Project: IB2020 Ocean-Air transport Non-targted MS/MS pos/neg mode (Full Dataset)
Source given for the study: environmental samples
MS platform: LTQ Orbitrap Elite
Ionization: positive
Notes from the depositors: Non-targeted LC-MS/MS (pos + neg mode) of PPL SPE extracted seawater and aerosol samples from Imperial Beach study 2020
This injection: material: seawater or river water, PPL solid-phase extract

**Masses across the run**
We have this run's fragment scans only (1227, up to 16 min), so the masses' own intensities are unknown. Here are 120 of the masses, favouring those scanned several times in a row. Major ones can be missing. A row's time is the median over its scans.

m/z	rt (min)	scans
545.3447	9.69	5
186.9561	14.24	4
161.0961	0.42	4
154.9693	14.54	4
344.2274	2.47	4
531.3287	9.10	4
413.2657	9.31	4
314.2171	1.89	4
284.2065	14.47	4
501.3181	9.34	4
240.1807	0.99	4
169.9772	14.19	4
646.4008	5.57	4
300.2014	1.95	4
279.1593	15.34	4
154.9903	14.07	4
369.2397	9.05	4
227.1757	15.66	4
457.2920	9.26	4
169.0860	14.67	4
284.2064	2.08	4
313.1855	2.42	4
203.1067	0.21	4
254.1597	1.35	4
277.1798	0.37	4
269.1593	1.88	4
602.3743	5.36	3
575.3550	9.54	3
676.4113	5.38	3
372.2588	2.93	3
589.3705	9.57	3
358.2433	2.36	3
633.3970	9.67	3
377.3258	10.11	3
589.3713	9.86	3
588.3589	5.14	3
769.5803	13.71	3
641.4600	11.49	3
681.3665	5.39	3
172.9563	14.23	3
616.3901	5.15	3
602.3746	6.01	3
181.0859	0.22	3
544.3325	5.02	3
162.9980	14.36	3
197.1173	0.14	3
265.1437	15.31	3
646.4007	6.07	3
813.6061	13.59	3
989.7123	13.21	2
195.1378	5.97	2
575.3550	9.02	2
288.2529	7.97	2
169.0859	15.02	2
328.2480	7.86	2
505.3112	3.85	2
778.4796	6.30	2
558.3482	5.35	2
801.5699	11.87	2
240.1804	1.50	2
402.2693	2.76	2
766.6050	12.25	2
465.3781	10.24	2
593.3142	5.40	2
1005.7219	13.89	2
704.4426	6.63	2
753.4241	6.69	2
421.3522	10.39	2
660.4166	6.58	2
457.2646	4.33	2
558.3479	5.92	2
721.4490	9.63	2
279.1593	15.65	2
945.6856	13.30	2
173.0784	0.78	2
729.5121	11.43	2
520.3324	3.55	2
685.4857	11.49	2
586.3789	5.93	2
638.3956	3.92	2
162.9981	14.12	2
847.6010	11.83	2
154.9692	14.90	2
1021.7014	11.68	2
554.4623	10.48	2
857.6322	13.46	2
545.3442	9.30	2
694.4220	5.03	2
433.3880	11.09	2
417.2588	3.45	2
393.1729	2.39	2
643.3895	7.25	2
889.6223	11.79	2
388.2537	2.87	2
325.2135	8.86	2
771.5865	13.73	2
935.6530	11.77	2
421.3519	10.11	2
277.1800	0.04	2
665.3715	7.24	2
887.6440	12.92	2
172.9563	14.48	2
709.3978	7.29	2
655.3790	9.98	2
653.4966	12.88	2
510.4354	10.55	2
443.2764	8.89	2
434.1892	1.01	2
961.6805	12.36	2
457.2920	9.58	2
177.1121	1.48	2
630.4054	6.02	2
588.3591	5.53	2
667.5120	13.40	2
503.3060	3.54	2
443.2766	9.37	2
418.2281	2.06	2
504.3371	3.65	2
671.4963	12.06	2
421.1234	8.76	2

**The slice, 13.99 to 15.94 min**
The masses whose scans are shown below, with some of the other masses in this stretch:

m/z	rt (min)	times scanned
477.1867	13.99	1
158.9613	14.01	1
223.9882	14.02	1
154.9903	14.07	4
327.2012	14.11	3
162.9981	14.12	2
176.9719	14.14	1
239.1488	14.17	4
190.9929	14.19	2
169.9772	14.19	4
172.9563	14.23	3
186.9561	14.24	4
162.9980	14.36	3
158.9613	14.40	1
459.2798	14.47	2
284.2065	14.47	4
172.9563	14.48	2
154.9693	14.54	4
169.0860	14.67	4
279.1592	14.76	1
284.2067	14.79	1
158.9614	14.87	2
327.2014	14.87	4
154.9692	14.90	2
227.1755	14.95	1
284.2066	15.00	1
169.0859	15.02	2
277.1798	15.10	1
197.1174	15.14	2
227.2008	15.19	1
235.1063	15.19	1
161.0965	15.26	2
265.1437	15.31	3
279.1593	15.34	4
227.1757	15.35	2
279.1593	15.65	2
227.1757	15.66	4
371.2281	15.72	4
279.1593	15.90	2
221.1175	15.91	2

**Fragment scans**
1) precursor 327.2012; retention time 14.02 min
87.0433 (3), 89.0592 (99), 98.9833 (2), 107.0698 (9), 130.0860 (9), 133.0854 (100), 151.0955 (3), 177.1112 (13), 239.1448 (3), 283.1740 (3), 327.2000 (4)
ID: [M+H]+ of C14H30O8; probably heptaethylene glycol, OCCOCCOCCOCCOCCOCCOCCO or a near isomer. Confidence 0.80.
Annotated peaks: 89.0592 C4H9O2+ | 107.0698 C4H11O3+ | 177.1112 C8H17O4+ (loss of C6H14O4) | 327.2000 C14H31O8+ precursor
Candidates for C14H30O8 [M+H]+, with the chance of each: heptaethylene glycol, OCCOCCOCCOCCOCCOCCOCCO 0.44 | none of these 0.56

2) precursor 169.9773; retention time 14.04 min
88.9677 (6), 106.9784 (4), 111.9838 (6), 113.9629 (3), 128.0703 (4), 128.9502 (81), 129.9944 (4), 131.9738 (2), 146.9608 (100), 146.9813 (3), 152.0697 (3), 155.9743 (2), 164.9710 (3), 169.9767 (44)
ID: Reads as inorganic or metal-containing ion. Confidence 0.80.

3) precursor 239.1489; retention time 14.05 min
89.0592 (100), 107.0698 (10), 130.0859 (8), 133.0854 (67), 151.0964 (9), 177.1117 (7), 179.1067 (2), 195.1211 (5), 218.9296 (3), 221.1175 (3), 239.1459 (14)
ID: [M+H]+ of C10H22O6; probably pentaethylene glycol, OCCOCCOCCOCCOCCO or a near isomer. Confidence 0.81.
Annotated peaks: 89.0592 C4H9O2+ (loss of C6H14O4) | 107.0698 C4H11O3+ (loss of C6H12O3) | 151.0964 C6H15O4+ (loss of C4H8O2) | 177.1117 C8H17O4+ (loss of C2H6O2) | 195.1211 C8H19O5+ (loss of C2H4O) | 239.1459 C10H23O6+ precursor
Candidates for C10H22O6 [M+H]+, with the chance of each: pentaethylene glycol, OCCOCCOCCOCCOCCO 0.45 | none of these 0.55

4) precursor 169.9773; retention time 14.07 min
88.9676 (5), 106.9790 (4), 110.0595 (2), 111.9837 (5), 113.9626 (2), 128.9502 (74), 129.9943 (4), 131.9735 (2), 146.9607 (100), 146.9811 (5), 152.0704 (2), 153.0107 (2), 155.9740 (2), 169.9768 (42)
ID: Reads as inorganic or metal-containing ion. Confidence 0.80.

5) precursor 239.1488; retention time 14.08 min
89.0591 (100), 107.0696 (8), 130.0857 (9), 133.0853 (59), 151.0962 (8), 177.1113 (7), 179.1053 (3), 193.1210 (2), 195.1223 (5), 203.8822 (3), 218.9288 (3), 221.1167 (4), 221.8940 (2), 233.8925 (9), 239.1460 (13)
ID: [M+H]+ of C10H22O6; probably pentaethylene glycol, OCCOCCOCCOCCOCCO or a near isomer. Confidence 0.80. Class: Organooxygen compounds.
Annotated peaks: 89.0591 C4H9O2+ (loss of C6H14O4) | 107.0696 C4H11O3+ (loss of C6H12O3) | 151.0962 C6H15O4+ (loss of C4H8O2) | 177.1113 C8H17O4+ (loss of C2H6O2) | 195.1223 C8H19O5+ (loss of C2H4O) | 239.1460 C10H23O6+ precursor
Candidates for C10H22O6 [M+H]+, with the chance of each: pentaethylene glycol, OCCOCCOCCOCCOCCO 0.44 | none of these 0.56

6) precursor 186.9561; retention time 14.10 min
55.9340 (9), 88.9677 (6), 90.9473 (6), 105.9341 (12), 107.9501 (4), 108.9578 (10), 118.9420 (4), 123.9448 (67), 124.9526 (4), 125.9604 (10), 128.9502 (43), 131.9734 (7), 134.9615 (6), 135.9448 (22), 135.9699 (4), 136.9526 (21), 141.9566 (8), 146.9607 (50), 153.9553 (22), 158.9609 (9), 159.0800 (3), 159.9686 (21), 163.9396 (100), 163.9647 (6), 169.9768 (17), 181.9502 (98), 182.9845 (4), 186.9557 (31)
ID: Reads as inorganic or metal-containing ion. Confidence 0.80.

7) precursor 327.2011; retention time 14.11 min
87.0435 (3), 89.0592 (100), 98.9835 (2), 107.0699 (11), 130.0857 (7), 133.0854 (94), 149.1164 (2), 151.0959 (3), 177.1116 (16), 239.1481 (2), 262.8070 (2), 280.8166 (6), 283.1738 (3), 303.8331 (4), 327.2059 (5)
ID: [M+H]+ of C14H30O8; probably heptaethylene glycol, OCCOCCOCCOCCOCCOCCOCCO or a near isomer. Confidence 0.80.
Annotated peaks: 89.0592 C4H9O2+ | 107.0699 C4H11O3+ | 177.1116 C8H17O4+ (loss of C6H14O4)
Candidates for C14H30O8 [M+H]+, with the chance of each: heptaethylene glycol, OCCOCCOCCOCCOCCOCCOCCO 0.43 | none of these 0.57

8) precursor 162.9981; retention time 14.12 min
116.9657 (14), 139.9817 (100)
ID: Reads as inorganic or metal-containing ion. This scan alone may not settle the call. Confidence 0.78.

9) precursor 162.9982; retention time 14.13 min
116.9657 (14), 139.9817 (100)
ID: Reads as inorganic or metal-containing ion. This scan alone may not settle the call. Confidence 0.78.

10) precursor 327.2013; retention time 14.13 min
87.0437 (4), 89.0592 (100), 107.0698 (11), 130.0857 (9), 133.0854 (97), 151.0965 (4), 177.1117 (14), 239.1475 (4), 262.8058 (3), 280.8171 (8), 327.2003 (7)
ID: Tentatively heptaethylene glycol, OCCOCCOCCOCCOCCOCCOCCO (C14H30O8, [M+H]+). Confidence 0.55.
Annotated peaks: 89.0592 C4H9O2+ | 107.0698 C4H11O3+ | 151.0965 C6H15O4+ (loss of C8H16O4) | 177.1117 C8H17O4+ (loss of C6H14O4) | 327.2003 C14H31O8+ precursor
Candidates for C14H30O8 [M+H]+, with the chance of each: heptaethylene glycol, OCCOCCOCCOCCOCCOCCOCCO 0.55 | none of these 0.45

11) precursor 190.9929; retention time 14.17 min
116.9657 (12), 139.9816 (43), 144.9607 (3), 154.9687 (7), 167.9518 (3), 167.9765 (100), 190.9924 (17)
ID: Reads as inorganic or metal-containing ion. Confidence 0.80.

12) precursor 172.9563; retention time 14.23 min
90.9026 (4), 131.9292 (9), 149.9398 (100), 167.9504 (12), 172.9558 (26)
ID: Reads as inorganic or metal-containing ion. Confidence 0.80.

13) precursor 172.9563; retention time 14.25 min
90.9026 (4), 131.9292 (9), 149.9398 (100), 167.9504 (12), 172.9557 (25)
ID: Reads as inorganic or metal-containing ion. Confidence 0.80.

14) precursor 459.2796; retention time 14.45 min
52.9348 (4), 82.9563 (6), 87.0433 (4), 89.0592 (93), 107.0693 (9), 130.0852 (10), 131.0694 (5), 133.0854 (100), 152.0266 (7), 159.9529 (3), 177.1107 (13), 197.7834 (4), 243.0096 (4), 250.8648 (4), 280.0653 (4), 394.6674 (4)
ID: [M+H]+ of C20H42O11; probably decaethylene glycol, OCCOCCOCCOCCOCCOCCOCCOCCOCCOCCO or a near isomer. Confidence 0.86.
Annotated peaks: 87.0433 C4H7O2+ | 89.0592 C4H9O2+ | 107.0693 C4H11O3+ | 131.0694 C6H11O3+ | 177.1107 C8H17O4+
Candidates for C20H42O11 [M+H]+, with the chance of each: decaethylene glycol, OCCOCCOCCOCCOCCOCCOCCOCCOCCOCCO 0.45 | none of these 0.55

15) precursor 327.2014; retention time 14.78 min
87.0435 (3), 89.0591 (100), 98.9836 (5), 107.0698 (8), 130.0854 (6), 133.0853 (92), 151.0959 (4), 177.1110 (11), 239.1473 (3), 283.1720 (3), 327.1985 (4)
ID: [M+H]+ of C14H30O8; probably heptaethylene glycol, OCCOCCOCCOCCOCCOCCOCCO or a near isomer. Confidence 0.80.
Annotated peaks: 89.0591 C4H9O2+ | 107.0698 C4H11O3+ | 177.1110 C8H17O4+ (loss of C6H14O4) | 327.1985 C14H31O8+ precursor
Candidates for C14H30O8 [M+H]+, with the chance of each: heptaethylene glycol, OCCOCCOCCOCCOCCOCCOCCO 0.44 | none of these 0.56

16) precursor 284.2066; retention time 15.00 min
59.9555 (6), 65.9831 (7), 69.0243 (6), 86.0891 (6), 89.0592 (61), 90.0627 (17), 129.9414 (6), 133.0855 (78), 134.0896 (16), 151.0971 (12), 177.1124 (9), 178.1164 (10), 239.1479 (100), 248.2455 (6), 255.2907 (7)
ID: Tentatively 3,6,9,12,15-Pentaoxaheptadecan-1-ol, CCOCCOCCOCCOCCOCCO (C12H26O6, [M+NH4]+). This scan alone may not settle the call. Confidence 0.50.
Annotated peaks: 89.0592 C4H9O2+ | 239.1479 C10H23O6+ (loss of C2H7N)
Candidates for C12H26O6 [M+NH4]+, with the chance of each: 3,6,9,12,15-Pentaoxaheptadecan-1-ol, CCOCCOCCOCCOCCOCCO 0.50 | none of these 0.50

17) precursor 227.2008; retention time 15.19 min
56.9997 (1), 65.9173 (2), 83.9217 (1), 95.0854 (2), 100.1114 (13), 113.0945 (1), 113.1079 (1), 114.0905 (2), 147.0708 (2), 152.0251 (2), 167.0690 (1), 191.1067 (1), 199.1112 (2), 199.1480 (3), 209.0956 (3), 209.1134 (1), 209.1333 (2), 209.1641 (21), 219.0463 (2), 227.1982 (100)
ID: Fragments with one fitting formula: 95.0854 C7H11+. Formula: undetermined. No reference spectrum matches.

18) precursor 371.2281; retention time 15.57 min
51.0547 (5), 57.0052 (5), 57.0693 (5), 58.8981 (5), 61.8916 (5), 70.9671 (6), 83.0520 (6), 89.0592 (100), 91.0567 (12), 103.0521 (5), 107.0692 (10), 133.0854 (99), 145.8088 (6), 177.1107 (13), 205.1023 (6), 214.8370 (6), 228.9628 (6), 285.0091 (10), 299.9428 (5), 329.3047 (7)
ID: Best ion formula, uncertain: C16H35O9+. This scan alone may not settle the call. Confidence 0.81.
Annotated peaks: 57.0693 C4H9+ | 89.0592 C4H9O2+ | 107.0692 C4H11O3+ | 177.1107 C8H17O4+ (loss of C8H18O5)

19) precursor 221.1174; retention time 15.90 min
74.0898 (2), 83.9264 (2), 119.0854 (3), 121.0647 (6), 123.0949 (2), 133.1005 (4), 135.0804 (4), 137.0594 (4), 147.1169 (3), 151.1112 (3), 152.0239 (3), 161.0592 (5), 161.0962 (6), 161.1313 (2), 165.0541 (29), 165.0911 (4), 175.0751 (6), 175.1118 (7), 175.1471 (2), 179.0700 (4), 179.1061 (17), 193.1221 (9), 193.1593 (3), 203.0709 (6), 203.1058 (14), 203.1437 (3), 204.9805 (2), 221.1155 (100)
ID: Likely formula C13H16O3 ([M+H]+, ion C13H17O3+). Confidence 0.76.
Annotated peaks: 119.0854 C9H11+ (loss of C4H6O3) | 121.0647 C8H9O+ (loss of C5H8O2) | 135.0804 C9H11O+ (loss of C4H6O2) | 137.0594 C8H9O2+ (loss of C5H8O) | 147.1169 C11H15+ (loss of C2H2O3) | 151.1112 C10H15O+ (loss of C3H2O2) | 161.0592 C10H9O2+ (loss of C3H8O) | 161.0962 C11H13O+ (loss of C2H4O2) | 165.0541 C9H9O3+ (loss of C4H8) | 165.0911 C10H13O2+ (loss of C3H4O) | 175.0751 C11H11O2+ (loss of C2H6O) | 175.1118 C12H15O+ (loss of CH2O2) | 179.0700 C10H11O3+ (loss of C3H6) | 179.1061 C11H15O2+ (loss of C2H2O) | 193.1221 C12H17O2+ (loss of CO) | 203.1058 C13H15O2+ (loss of H2O) | 221.1155 C13H17O3+ precursor

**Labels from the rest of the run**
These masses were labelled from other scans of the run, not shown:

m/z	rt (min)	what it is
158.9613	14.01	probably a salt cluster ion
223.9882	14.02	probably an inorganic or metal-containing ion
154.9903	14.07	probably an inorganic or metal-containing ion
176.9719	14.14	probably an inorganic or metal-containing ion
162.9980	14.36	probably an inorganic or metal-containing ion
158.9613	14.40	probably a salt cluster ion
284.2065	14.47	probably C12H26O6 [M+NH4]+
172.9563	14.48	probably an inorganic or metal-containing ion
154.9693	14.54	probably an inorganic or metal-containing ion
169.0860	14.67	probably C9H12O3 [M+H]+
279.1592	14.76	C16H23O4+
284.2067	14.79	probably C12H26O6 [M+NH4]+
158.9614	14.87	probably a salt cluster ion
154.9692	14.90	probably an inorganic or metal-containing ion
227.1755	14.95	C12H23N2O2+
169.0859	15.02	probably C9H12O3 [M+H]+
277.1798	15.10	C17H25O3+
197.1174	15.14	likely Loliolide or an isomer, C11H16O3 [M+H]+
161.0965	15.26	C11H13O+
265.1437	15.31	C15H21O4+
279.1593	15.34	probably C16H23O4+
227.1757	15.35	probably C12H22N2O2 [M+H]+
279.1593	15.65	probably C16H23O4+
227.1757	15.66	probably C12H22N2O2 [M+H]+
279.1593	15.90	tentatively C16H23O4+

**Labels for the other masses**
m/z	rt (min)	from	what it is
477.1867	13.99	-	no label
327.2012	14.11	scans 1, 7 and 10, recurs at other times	likely heptaethylene glycol or an isomer, C14H30O8 [M+H]+, usually a lab contaminant (perhaps background, or a peak's tail)
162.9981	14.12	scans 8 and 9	probably an inorganic or metal-containing ion
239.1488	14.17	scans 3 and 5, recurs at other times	likely pentaethylene glycol or an isomer, C10H22O6 [M+H]+, usually a lab contaminant (perhaps background, or a peak's tail)
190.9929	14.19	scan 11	probably an inorganic or metal-containing ion
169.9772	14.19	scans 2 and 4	probably an inorganic or metal-containing ion
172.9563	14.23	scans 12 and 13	probably an inorganic or metal-containing ion
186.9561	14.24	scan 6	probably an inorganic or metal-containing ion
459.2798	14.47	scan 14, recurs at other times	likely decaethylene glycol or an isomer, C20H42O11 [M+H]+, usually a lab contaminant (perhaps background, or a peak's tail)
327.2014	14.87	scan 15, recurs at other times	likely heptaethylene glycol or an isomer, C14H30O8 [M+H]+, usually a lab contaminant (perhaps background, or a peak's tail)
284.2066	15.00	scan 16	tentatively 3,6,9,12,15-Pentaoxaheptadecan-1-ol, C12H26O6 [M+NH4]+, usually a lab contaminant
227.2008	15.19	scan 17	no label
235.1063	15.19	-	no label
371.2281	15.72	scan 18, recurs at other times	tentatively C16H35O9+ (perhaps background, or a peak's tail)
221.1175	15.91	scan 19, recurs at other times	probably C13H16O3 [M+H]+ (perhaps background, or a peak's tail)